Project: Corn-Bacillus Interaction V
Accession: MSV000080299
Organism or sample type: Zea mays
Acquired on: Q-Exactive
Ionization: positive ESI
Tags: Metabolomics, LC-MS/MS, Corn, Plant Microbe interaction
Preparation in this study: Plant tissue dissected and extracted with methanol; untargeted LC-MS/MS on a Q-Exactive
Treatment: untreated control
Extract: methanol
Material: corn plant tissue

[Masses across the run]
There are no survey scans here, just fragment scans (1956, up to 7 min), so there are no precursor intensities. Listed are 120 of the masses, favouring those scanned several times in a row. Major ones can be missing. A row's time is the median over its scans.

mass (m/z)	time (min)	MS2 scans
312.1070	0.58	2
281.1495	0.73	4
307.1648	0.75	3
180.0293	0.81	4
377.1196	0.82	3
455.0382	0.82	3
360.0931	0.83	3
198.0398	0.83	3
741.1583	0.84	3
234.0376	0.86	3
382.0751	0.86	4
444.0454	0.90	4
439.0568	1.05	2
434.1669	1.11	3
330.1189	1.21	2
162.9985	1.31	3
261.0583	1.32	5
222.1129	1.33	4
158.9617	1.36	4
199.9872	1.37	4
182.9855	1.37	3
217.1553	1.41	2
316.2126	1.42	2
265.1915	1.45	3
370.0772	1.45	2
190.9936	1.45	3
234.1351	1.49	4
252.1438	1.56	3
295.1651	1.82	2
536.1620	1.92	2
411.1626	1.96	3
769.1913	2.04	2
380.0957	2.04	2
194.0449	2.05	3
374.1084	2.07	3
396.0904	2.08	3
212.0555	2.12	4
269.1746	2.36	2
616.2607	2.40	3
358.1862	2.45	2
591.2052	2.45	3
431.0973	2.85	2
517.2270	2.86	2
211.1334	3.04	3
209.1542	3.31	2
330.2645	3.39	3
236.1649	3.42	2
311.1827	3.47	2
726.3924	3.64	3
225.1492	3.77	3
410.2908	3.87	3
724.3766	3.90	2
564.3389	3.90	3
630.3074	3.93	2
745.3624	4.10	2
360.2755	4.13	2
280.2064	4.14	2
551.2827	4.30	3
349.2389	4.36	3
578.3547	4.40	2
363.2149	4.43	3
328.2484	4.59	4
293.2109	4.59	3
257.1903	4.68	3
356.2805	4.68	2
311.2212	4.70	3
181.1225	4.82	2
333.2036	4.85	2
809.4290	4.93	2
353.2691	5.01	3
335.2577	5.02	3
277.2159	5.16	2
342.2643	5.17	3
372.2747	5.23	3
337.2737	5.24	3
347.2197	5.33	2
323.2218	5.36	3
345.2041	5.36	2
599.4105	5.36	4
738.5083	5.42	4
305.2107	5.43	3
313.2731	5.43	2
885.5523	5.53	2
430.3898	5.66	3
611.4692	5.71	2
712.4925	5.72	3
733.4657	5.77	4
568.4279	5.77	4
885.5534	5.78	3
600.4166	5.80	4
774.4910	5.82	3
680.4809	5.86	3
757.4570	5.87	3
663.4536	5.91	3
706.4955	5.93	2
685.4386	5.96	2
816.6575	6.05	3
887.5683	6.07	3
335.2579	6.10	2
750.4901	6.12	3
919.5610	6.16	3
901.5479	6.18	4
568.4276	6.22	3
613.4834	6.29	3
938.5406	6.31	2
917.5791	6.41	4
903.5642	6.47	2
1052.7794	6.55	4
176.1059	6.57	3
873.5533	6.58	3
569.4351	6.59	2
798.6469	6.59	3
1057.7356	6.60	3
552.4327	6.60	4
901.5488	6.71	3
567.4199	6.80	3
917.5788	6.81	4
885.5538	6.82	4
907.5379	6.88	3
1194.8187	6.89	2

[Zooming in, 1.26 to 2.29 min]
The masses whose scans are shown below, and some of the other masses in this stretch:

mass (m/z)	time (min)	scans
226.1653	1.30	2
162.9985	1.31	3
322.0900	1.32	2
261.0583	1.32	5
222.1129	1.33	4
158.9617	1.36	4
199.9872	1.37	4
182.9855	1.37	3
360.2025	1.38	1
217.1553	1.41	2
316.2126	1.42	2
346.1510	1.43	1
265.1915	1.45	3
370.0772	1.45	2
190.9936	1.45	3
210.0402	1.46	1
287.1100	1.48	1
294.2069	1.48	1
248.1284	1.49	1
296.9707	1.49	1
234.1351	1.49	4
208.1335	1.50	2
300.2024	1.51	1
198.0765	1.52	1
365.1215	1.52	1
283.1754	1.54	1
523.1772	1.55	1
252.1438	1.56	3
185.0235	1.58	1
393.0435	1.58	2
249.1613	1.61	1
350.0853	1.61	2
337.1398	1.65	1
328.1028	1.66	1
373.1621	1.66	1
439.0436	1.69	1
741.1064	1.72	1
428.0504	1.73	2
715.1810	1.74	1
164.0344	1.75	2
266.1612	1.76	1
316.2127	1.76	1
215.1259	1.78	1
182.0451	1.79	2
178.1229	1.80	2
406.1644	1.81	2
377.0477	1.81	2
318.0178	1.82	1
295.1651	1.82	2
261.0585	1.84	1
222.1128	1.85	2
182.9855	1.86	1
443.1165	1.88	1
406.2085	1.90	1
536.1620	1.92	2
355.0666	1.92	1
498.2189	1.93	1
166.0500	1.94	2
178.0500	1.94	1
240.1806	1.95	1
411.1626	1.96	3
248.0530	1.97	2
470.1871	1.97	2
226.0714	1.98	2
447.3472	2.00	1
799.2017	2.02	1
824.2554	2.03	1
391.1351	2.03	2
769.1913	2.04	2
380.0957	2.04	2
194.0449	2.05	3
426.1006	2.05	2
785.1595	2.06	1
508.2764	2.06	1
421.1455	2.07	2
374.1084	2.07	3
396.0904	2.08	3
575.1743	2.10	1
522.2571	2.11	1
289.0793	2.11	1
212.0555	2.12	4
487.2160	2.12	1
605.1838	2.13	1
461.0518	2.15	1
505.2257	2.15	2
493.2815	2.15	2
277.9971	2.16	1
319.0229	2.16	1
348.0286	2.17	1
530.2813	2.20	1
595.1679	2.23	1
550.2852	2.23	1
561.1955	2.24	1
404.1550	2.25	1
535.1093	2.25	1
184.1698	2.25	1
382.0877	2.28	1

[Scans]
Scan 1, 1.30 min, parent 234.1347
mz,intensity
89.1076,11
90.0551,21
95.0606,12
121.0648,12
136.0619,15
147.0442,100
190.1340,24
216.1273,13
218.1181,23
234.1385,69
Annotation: Small ions: 136.0619 C5H6N5+, 95.0606 C5H7N2+, 90.0551 C3H8NO2+, 89.1076 C4H13N2+. Often a marker: 136.0619 (protonated adenine); isomers are possible. Formula: undetermined. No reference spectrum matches.

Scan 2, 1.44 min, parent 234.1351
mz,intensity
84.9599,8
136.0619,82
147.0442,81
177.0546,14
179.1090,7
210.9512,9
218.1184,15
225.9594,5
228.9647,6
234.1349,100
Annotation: Tentative composition C10H20NO5+. This scan alone may not settle the call.

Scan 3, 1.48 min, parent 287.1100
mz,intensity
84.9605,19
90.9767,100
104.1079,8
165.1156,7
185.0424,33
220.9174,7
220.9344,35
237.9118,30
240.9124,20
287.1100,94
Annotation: Tentative composition C11H20NaO7+. This scan alone may not settle the call. Some main peaks are unassigned, so the spectrum may be mixed.

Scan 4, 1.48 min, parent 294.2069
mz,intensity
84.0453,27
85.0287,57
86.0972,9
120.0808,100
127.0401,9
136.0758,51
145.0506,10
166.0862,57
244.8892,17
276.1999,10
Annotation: C17H28NO3+; most likely C17H27NO3 as [M+H]+. No structure assigned. Confidence 0.76.
Assigned peaks: 84.0453: C4H6NO+; 85.0287: C4H5O2+; 86.0972: C5H12N+; 120.0808: C8H10N+; 127.0401: C6H7O3+; 136.0758: C8H10NO+; 166.0862: C9H12NO2+

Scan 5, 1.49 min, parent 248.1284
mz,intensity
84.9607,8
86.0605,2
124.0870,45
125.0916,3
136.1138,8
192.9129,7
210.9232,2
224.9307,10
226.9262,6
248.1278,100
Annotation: Tentative composition C14H18NO3+. This ion alone may not settle the call.

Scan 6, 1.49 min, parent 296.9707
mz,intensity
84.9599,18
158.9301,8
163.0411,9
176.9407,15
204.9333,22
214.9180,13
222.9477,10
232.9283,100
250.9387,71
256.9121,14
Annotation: Likely inorganic or metal-containing ion. Confidence 0.80.

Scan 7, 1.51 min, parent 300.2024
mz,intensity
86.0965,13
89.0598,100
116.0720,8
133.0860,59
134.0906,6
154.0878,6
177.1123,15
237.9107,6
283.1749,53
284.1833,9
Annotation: C12H26O7, seen as [M+NH4]+; assigned to Hexaethylene glycol, OCCOCCOCCOCCOCCOCCO. Confidence 0.91. Class: Organooxygen compounds.
Structure candidates for C12H26O7 [M+NH4]+, most likely first: Hexaethylene glycol, OCCOCCOCCOCCOCCOCCO 0.91; not listed 0.09
Assigned peaks: 89.0598: C4H9O2+; 283.1749: C12H27O7+ (loss of NH3)

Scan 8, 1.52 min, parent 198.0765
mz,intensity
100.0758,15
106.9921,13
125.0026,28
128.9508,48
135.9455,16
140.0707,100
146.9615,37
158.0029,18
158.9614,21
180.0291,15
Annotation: Tentative composition C9H12NO4+. This scan alone may not settle the call. Some main peaks are unassigned, so the spectrum may be mixed.

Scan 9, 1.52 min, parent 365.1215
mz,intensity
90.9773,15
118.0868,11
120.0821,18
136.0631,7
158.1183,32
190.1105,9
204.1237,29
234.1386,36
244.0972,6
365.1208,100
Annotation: Small ions: 158.1183 C8H16NO2+, 118.0868 C5H12NO2+. Formula: undetermined. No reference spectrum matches.

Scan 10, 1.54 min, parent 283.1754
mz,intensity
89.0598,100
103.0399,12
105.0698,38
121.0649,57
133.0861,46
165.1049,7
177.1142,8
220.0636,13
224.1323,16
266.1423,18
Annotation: Elutes with scan 7, and together they fit one molecule, C12H26O7, as [M+NH4]+ there and [M+H]+ here. The ion is then C12H27O7+.
Assigned peaks: 89.0598: C4H9O2+; 103.0399: C4H7O3+; 105.0698: C8H9+; 121.0649: C8H9O+

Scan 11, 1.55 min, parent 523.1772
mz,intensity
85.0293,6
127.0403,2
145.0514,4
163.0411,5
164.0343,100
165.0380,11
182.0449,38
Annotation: DIBOA + O-Hex-Hex, O=C1C(OC2OC(CO)C(OC3OC(CO)C(O)C(O)C3O)C(O)C2O)Oc2ccccc2N1O or a close isomer (C20H27NO14, [M+NH4]+). Confidence 0.90. Class: Benzoxazines.
Structure candidates for C20H27NO14 [M+NH4]+, most likely first: DIBOA + O-Hex-Hex, O=C1C(OC2OC(CO)C(OC3OC(CO)C(O)C(O)C3O)C(O)C2O)Oc2ccccc2N1O 0.37; O=C1C(OC2OC(COC3OC(CO)C(O)C(O)C3O)C(O)C(O)C2O)Oc2ccccc2N1O (in silico) 0.03; not listed 0.60
Assigned peaks: 85.0293: C4H5O2+; 164.0343: C8H6NO3+; 182.0449: C8H8NO4+

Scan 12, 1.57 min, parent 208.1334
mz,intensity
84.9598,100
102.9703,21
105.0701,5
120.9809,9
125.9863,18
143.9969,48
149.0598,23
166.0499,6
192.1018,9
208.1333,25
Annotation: Tentative composition C12H18NO2+. Some main peaks are unassigned, so the spectrum may be mixed.

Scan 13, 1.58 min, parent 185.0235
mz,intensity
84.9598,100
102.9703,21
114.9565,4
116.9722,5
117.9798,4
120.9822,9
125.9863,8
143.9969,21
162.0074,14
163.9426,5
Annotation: Likely calcium adduct ion: CaC5H9N2O3+. Confidence 0.93.

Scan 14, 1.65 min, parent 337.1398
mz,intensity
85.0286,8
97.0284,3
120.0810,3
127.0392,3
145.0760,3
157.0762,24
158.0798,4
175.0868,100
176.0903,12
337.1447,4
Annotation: C16H21N2O6+; most likely C16H20N2O6 as [M+H]+. No structure assigned. Confidence 0.97.
Assigned peaks: 85.0286: C4H5O2+; 157.0762: C10H9N2+; 175.0868: C10H11N2O+

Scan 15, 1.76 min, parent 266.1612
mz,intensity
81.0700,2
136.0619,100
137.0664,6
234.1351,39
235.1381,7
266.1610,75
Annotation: C12H20N5O2+; most likely C12H19N5O2 as [M+H]+. No structure assigned. Confidence 0.98. Class: Imidazopyrimidines.
Assigned peaks: 136.0619: C5H6N5+; 234.1351: C11H16N5O+ (loss of CH4O); 266.1610: C12H20N5O2+ precursor

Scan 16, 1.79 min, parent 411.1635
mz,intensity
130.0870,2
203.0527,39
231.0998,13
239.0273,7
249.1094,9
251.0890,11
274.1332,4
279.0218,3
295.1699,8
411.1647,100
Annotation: C18H28NaO9+; most likely C18H28O9 as [M+Na]+. No structure assigned. Confidence 0.98.
Structure candidates for C18H28O9 [M+Na]+, most likely first: CC=CC(CC1C(=O)CCC1CC(=O)O)OC1OC(CO)C(O)C(O)C1O 0.08; beta-Glucopyranosyl-11-hydroxyjasmonic acid, CC(C=CCC1C(=O)CCC1CC(=O)O)OC1OC(CO)C(O)C(O)C1O 0.04; not listed 0.88
Assigned peaks: 203.0527: C6H12NaO6+; 231.0998: C12H16NaO3+; 249.1094: C12H18NaO4+; 251.0890: C11H16NaO5+; 411.1647: C18H28NaO9+ precursor

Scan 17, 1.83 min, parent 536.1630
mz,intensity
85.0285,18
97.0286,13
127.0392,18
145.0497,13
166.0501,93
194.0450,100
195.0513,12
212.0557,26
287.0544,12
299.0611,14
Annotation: C21H30NO15+; most likely C21H29NO15 as [M+H]+. No structure assigned. Confidence 0.96. Class: Benzoxazines.
Structure candidates for C21H29NO15 [M+H]+, most likely first: DIBOA dihexose, COc1ccc2c(c1)OC(OC1OC(CO)C(O)C(OC3OC(CO)C(O)C(O)C3O)C1O)C(=O)N2O 0.14; COc1ccc2c(c1)OC(OC1OC(CO)C(OC3OC(CO)C(O)C(O)C3O)C(O)C1O)C(=O)N2O (in silico) 0.04; not listed 0.82
Assigned peaks: 85.0285: C4H5O2+; 97.0286: C5H5O2+; 127.0392: C6H7O3+; 145.0497: C6H9O4+; 166.0501: C8H8NO3+; 194.0450: C9H8NO4+; 212.0557: C9H10NO5+; 287.0544: C15H11O6+; 299.0611: C9H15O11+

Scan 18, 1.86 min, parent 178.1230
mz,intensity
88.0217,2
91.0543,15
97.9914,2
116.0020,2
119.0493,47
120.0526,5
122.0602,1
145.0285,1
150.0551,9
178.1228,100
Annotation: Ion formula C11H16NO+; adduct and structure open. Confidence 0.96.
Assigned peaks: 91.0543: C7H7+ (loss of C4H9NO); 119.0493: C8H7O+ (loss of C3H9N); 178.1228: C11H16NO+ precursor

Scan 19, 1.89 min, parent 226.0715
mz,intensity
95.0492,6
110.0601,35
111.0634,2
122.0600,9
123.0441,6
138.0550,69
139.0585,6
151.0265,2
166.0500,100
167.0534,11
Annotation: Neutral formula C10H11NO5 ([M+H]+); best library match HDMBOA, SMILES COc1ccc2c(c1)OC(O)C(=O)N2OC. (Benzoxazines).
Assigned peaks: 110.0601: C6H8NO+; 122.0600: C7H8NO+; 138.0550: C7H8NO2+ (loss of C3H4O3); 166.0500: C8H8NO3+ (loss of C2H4O2)

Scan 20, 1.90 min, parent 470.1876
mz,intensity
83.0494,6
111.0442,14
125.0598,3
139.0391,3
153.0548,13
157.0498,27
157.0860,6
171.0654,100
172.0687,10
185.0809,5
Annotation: C18H32NO13+; most likely C18H28O13 as [M+NH4]+. No structure assigned. Confidence 0.91.
Assigned peaks: 83.0494: C5H7O+; 111.0442: C6H7O2+; 153.0548: C8H9O3+; 157.0498: C7H9O4+; 157.0860: C8H13O3+; 171.0654: C8H11O4+; 185.0809: C9H13O4+

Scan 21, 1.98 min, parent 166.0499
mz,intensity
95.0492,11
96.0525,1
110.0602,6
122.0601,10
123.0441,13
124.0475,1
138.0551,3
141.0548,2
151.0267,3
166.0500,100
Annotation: [M+H]+ of C8H7NO3. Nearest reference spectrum Coixol, COc1ccc2[nH]c(=O)oc2c1; the fit is partial, so an isomer is as likely. (Organoheterocyclic compounds > Benzoxazoles).
Assigned peaks: 95.0492: C6H7O+ (loss of C2HNO2); 110.0602: C6H8NO+ (loss of C2O2); 122.0601: C7H8NO+ (loss of CO2); 123.0441: C7H7O2+ (loss of HNCO); 138.0551: C7H8NO2+ (loss of CO); 151.0267: C7H5NO3+•; 166.0500: C8H8NO3+ precursor

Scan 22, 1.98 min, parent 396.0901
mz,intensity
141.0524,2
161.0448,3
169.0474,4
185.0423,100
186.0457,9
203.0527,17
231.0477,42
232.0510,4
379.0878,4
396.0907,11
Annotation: [M+Na]+ of C15H19NO10; probably DIMBOA + O-Hex, COc1ccc2c(c1)OC(OC1OC(CO)C(O)C(O)C1O)C(=O)N2O or a near isomer. Confidence 0.86.
Assigned peaks: 185.0423: C6H10NaO5+; 203.0527: C6H12NaO6+; 231.0477: C7H12NaO7+; 396.0907: C15H19NNaO10+ precursor

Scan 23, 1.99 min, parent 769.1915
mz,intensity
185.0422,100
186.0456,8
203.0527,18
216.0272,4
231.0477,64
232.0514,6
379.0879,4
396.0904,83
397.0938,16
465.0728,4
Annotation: Appears at about the same time as scan 22, and the two masses fit one molecule, C15H19NO10, as [M+Na]+ there and [2M+Na]+ here. That would make the ion C30H38N2NaO20+.
Assigned peaks: 185.0422: C6H10NaO5+; 203.0527: C6H12NaO6+; 216.0272: C9H7NNaO4+; 231.0477: C7H12NaO7+; 396.0904: C15H19NNaO10+

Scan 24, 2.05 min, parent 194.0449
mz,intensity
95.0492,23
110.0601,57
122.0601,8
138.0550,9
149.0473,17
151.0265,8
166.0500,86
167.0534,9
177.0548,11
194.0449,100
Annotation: Ion formula C9H8NO4+; adduct and structure open. May be an in-source fragment. Confidence 1.00.
Assigned peaks: 95.0492: C6H7O+ (loss of C3HNO3); 110.0601: C6H8NO+ (loss of C3O3); 122.0601: C7H8NO+ (loss of C2O3); 138.0550: C7H8NO2+ (loss of C2O2); 149.0473: C8H7NO2+•; 166.0500: C8H8NO3+ (loss of CO); 194.0449: C9H8NO4+ precursor

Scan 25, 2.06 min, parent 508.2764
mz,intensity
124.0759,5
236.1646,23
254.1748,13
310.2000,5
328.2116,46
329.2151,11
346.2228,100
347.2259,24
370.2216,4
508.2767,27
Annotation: Mass differences fit C6H10O5 to 346.2228, C6H12O6 to 328.2116. Small ions: 124.0759 C7H10NO+. Formula candidates: C24H46NO6S2+, score 0.14. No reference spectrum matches.

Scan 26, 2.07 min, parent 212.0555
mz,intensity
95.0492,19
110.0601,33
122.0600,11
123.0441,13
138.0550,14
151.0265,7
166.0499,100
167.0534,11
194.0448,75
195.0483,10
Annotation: Ion formula C9H10NO5+; adduct and structure open. Confidence 1.00. Class: Benzoxazines.
Assigned peaks: 95.0492: C6H7O+; 110.0601: C6H8NO+; 122.0600: C7H8NO+ (loss of C2H2O4); 123.0441: C7H7O2+ (loss of C2H3NO3); 138.0550: C7H8NO2+ (loss of C2H2O3); 166.0499: C8H8NO3+ (loss of CH2O2); 194.0448: C9H8NO4+ (loss of H2O)

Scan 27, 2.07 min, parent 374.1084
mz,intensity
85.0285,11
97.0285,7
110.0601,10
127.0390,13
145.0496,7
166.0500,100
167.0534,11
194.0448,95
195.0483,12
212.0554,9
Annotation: Comes out with scan 22, and the two masses fit one molecule, C15H19NO10, as [M+Na]+ there and [M+H]+ here. Tentative: DIMBOA + O-Hex (C15H19NO10, [M+H]+), COc1ccc2c(c1)OC(OC1OC(CO)C(O)C(O)C1O)C(=O)N2O, or a close isomer. (Organooxygen compounds).
Assigned peaks: 85.0285: C4H5O2+; 110.0601: C6H8NO+; 166.0500: C8H8NO3+; 194.0448: C9H8NO4+; 212.0554: C9H10NO5+

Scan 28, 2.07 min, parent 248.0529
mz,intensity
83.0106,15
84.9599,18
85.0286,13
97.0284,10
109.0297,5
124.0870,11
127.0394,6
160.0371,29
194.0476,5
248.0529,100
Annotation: Comes out with scan 19, and together they fit one molecule, C10H11NO5, as [M+H]+ there and [M+Na]+ here. That would make the ion C10H11NNaO5+.
Assigned peaks: 83.0106: C2H4NaO2+; 85.0286: C4H5O2+; 97.0284: C5H5O2+; 127.0394: C6H7O3+; 160.0371: C7H7NNaO2+ (loss of C3H4O3); 248.0529: C10H11NNaO5+ precursor

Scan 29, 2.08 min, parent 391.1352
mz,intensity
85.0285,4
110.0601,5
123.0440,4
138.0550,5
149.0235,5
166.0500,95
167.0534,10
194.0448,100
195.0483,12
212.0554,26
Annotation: Comes out with scan 22, and together they fit one molecule, C15H19NO10, as [M+Na]+ there and [M+NH4]+ here. DIMBOA + O-Hex, COc1ccc2c(c1)OC(OC1OC(CO)C(O)C(O)C1O)C(=O)N2O or a close isomer (C15H19NO10, [M+NH4]+). Confidence 0.90. Class: Organooxygen compounds.
Assigned peaks: 85.0285: C4H5O2+; 110.0601: C6H8NO+; 138.0550: C7H8NO2+; 149.0235: C8H5O3+; 166.0500: C8H8NO3+; 194.0448: C9H8NO4+; 212.0554: C9H10NO5+

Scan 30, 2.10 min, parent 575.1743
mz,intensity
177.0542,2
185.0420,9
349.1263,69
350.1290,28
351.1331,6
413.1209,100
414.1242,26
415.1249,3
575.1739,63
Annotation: C26H32NaO13+; most likely C26H32O13 as [M+Na]+. No structure assigned. Confidence 0.95.
Assigned peaks: 185.0420: C6H10NaO5+; 349.1263: C16H22NaO7+; 413.1209: C20H22NaO8+; 575.1739: C26H32NaO13+ precursor

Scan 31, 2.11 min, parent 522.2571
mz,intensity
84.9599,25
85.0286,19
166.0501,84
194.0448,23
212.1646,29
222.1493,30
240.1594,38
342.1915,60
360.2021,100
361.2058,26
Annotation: Small ions: 85.0286 C4H5O2+. Formula: undetermined. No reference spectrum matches.

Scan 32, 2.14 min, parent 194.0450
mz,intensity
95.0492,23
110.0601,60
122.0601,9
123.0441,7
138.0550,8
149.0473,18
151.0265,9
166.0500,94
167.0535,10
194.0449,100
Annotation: Ion formula C9H8NO4+; adduct and structure open. Confidence 1.00.
Assigned peaks: 95.0492: C6H7O+ (loss of C3HNO3); 110.0601: C6H8NO+ (loss of C3O3); 122.0601: C7H8NO+ (loss of C2O3); 123.0441: C7H7O2+ (loss of C2HNO2); 138.0550: C7H8NO2+ (loss of C2O2); 149.0473: C8H7NO2+•; 166.0500: C8H8NO3+ (loss of CO); 194.0449: C9H8NO4+ precursor

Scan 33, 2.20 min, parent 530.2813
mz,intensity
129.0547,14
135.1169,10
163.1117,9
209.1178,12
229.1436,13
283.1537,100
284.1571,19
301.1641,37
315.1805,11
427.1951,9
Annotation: C22H44NO13+; most likely C22H40O13 as [M+NH4]+. No structure assigned. Confidence 0.96.
Structure candidates for C22H40O13 [M+NH4]+, most likely first: COC(=O)CCCCCCCCC1(OC2OC(CO)C(O)C(O)C2O)OC(CO)C(O)C(O)C1O 0.21; COC(=O)CCCCCCCCC1(O)OC(CO)C(OC2OC(CO)C(O)C(O)C2O)C(O)C1O 0.04; not listed 0.75
Assigned peaks: 129.0547: C6H9O3+; 135.1169: C10H15+; 163.1117: C11H15O+; 209.1178: C12H17O3+; 229.1436: C12H21O4+; 283.1537: C15H23O5+; 427.1951: C21H31O9+

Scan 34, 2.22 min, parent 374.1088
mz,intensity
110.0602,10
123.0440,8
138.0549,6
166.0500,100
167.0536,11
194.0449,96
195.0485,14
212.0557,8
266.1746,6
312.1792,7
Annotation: This mass peaks at the same time as that of scan 22, and together they fit one molecule, C15H19NO10, as [M+Na]+ there and [M+H]+ here. Level 3: C15H19NO10 | [M+H]+ | DIMBOA + O-Hex or isomer | COc1ccc2c(c1)OC(OC1OC(CO)C(O)C(O)C1O)C(=O)N2O. Class: Organic oxygen compounds > Organooxygen compounds.
Assigned peaks: 110.0602: C6H8NO+; 138.0549: C7H8NO2+; 166.0500: C8H8NO3+; 194.0449: C9H8NO4+; 212.0557: C9H10NO5+

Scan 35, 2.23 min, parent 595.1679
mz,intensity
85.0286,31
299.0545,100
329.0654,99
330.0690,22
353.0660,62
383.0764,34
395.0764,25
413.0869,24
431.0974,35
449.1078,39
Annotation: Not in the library, but it fragments like isovitexin 2''-O-rhamnoside (CC1OC(OC2C(c3c(O)cc4oc(-c5ccc(O)cc5)cc(=O)c4c3O)OC(CO)C(O)C2O)C(O)C(O)C1O) offset by +15.9949 = +O. So [M+H]+ of C27H30O15. Most simply an extra oxygen (hydroxylated or oxidized form), position undetermined.
Assigned peaks: 85.0286: C4H5O2+; 299.0545: C16H11O6+; 329.0654: C17H13O7+; 353.0660: C19H13O7+; 383.0764: C20H15O8+; 413.0869: C21H17O9+; 431.0974: C21H19O10+; 449.1078: C21H21O11+

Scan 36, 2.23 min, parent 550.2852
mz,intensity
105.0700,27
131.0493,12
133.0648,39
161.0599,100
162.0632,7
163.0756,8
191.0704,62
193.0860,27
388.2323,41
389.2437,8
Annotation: Mass differences fit C6H10O5 to 388.2323. Small ions: 105.0700 C8H9+. Formula: undetermined. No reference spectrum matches.

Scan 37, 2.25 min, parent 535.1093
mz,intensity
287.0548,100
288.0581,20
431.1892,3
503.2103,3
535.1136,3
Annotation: Ion formula C24H23O14+; adduct and structure open. Confidence 1.00. Class: Flavonoids.
Assigned peaks: 287.0548: C15H11O6+; 535.1136: C24H23O14+ precursor

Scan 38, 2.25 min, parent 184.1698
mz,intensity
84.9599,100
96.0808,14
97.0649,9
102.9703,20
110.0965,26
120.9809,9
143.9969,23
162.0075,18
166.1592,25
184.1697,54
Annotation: Ion formula C11H22NO+; adduct and structure open. This scan alone may not settle the call. Some main peaks are unassigned, so the spectrum may be mixed.

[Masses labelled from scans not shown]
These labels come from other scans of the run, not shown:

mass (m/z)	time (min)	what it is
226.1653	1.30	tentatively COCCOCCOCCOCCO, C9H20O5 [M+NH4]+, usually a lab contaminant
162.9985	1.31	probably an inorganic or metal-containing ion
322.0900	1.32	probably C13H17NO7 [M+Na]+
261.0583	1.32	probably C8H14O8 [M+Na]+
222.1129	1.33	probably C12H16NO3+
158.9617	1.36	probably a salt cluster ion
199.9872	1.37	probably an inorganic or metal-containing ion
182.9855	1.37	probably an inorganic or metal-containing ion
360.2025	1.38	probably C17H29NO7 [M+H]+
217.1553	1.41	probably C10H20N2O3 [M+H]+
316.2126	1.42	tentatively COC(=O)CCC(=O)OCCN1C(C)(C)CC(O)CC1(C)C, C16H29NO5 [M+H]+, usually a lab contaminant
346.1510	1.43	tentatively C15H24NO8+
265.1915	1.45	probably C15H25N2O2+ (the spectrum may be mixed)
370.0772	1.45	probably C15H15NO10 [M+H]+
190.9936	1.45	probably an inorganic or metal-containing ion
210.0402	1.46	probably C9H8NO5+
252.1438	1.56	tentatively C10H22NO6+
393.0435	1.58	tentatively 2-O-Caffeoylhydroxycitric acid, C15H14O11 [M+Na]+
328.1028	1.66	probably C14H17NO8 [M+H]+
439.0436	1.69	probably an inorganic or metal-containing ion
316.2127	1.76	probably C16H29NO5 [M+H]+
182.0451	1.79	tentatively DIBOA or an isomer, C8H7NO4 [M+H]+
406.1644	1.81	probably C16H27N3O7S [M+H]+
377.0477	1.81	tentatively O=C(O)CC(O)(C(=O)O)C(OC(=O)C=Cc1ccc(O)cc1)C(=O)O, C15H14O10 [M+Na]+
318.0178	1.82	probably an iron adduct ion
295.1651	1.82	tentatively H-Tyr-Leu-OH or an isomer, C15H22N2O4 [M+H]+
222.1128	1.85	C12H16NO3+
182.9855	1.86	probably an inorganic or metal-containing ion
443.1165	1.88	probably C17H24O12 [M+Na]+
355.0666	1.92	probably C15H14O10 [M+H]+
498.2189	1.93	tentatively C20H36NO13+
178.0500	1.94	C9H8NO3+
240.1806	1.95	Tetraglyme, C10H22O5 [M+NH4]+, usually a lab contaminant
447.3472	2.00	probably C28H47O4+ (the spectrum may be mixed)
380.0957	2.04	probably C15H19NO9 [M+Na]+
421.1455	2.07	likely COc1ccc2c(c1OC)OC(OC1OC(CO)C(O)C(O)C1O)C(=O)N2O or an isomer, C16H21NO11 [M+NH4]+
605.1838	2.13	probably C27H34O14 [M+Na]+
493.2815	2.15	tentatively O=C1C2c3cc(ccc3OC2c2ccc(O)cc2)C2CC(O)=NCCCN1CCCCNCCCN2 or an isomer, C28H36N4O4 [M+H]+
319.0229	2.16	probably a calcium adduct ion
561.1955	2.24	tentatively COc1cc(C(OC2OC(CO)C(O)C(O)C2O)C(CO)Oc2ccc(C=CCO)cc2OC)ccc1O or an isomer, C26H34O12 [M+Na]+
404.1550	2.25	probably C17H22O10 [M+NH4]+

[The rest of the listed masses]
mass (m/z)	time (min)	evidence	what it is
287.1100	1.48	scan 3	tentatively C11H20NaO7+ (the spectrum may be mixed)
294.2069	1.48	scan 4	probably C17H27NO3 [M+H]+
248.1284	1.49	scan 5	tentatively C14H18NO3+
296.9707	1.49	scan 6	probably an inorganic or metal-containing ion
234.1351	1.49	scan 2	tentatively C10H20NO5+
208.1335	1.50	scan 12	tentatively C12H18NO2+ (the spectrum may be mixed)
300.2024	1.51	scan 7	Hexaethylene glycol, C12H26O7 [M+NH4]+, usually a lab contaminant
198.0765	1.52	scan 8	tentatively C9H12NO4+ (the spectrum may be mixed)
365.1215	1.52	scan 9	unknown
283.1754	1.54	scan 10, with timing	probably [M+H]+ of the molecule that gives 300.2024 (Hexaethylene glycol), usually a lab contaminant
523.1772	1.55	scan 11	DIBOA + O-Hex-Hex or an isomer, C20H27NO14 [M+NH4]+
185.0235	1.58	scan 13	probably a calcium adduct ion
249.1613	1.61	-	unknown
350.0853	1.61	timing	probably [M+Na]+ of the molecule that gives 328.1028 (C14H17NO8)
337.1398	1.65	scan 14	probably C16H20N2O6 [M+H]+
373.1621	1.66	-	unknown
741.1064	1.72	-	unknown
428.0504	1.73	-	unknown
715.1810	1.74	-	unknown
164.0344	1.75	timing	probably [M+H-H2O]+ of the molecule that gives 182.0451 (tentatively DIBOA or an isomer)
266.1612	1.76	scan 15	probably C12H19N5O2 [M+H]+
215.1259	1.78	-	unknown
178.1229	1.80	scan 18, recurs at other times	C11H16NO+ (perhaps background, or a peak's tail)
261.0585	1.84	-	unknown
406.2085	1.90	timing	probably [M+NH4]+ of the molecule that gives 411.1626 (C18H28O9)
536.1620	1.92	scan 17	probably C21H29NO15 [M+H]+
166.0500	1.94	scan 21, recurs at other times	tentatively Coixol or an isomer, C8H7NO3 [M+H]+ (perhaps background, or a peak's tail)
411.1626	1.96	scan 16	probably C18H28O9 [M+Na]+
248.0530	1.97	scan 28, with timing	probably [M+Na]+ of the molecule that gives 226.0714 (putatively HDMBOA)
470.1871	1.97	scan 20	probably C18H28O13 [M+NH4]+
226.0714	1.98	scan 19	putatively HDMBOA, C10H11NO5 [M+H]+
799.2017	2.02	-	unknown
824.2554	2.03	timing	probably [2M+NH4]+ of the molecule that gives 421.1455 (C16H21NO11)
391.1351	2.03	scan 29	DIMBOA + O-Hex or an isomer, C15H19NO10 [M+NH4]+
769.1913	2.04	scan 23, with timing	probably [2M+Na]+ of the molecule that gives 391.1351 (DIMBOA + O-Hex or an isomer)
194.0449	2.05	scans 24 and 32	C9H8NO4+
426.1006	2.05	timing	probably [M+Na]+ of the molecule that gives 421.1455 (C16H21NO11)
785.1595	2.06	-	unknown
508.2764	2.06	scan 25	unknown
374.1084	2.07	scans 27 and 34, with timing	probably [M+H]+ of the molecule that gives 391.1351 (DIMBOA + O-Hex or an isomer)
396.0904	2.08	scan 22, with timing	probably [M+Na]+ of the molecule that gives 391.1351 (DIMBOA + O-Hex or an isomer)
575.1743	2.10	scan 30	probably C26H32O13 [M+Na]+
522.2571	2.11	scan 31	unknown
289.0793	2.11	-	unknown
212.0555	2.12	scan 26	C9H10NO5+
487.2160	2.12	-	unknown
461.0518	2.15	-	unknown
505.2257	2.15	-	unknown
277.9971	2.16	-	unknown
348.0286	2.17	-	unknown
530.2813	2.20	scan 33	probably C22H40O13 [M+NH4]+
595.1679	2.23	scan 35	probably C27H30O15 [M+H]+
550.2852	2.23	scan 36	unknown
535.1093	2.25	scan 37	C24H23O14+
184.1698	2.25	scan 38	probably C11H22NO+ (the spectrum may be mixed)
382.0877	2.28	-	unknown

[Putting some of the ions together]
- At 1.51 min, 2 masses probably come from one molecule, Hexaethylene glycol (C12H26O7), usually a lab contaminant: 300.2024 [M+NH4]+ and 283.1754 [M+H]+.
- At 1.66 min, 2 masses probably come from one molecule, C14H17NO8: 328.1028 [M+H]+ and 350.0853 [M+Na]+.
- At 1.79 min, 2 masses probably come from one molecule, tentatively DIBOA or an isomer (C8H7NO4): 182.0451 [M+H]+ and 164.0344 [M+H-H2O]+.
- At 1.96 min, 2 masses probably come from one molecule, C18H28O9: 411.1626 [M+Na]+ and 406.2085 [M+NH4]+.
- At 1.98 min, 2 masses probably come from one molecule, putatively HDMBOA (C10H11NO5): 226.0714 [M+H]+ and 248.0530 [M+Na]+.
- At 2.03 min, 4 masses probably come from one molecule, DIMBOA + O-Hex or an isomer (C15H19NO10): 391.1351 [M+NH4]+, 374.1084 [M+H]+, 396.0904 [M+Na]+ and 769.1913 [2M+Na]+.
- At 2.07 min, 3 masses probably come from one molecule, likely COc1ccc2c(c1OC)OC(OC1OC(CO)C(O)C(O)C1O)C(=O)N2O or an isomer (C16H21NO11): 421.1455 [M+NH4]+, 426.1006 [M+Na]+ and 824.2554 [2M+NH4]+.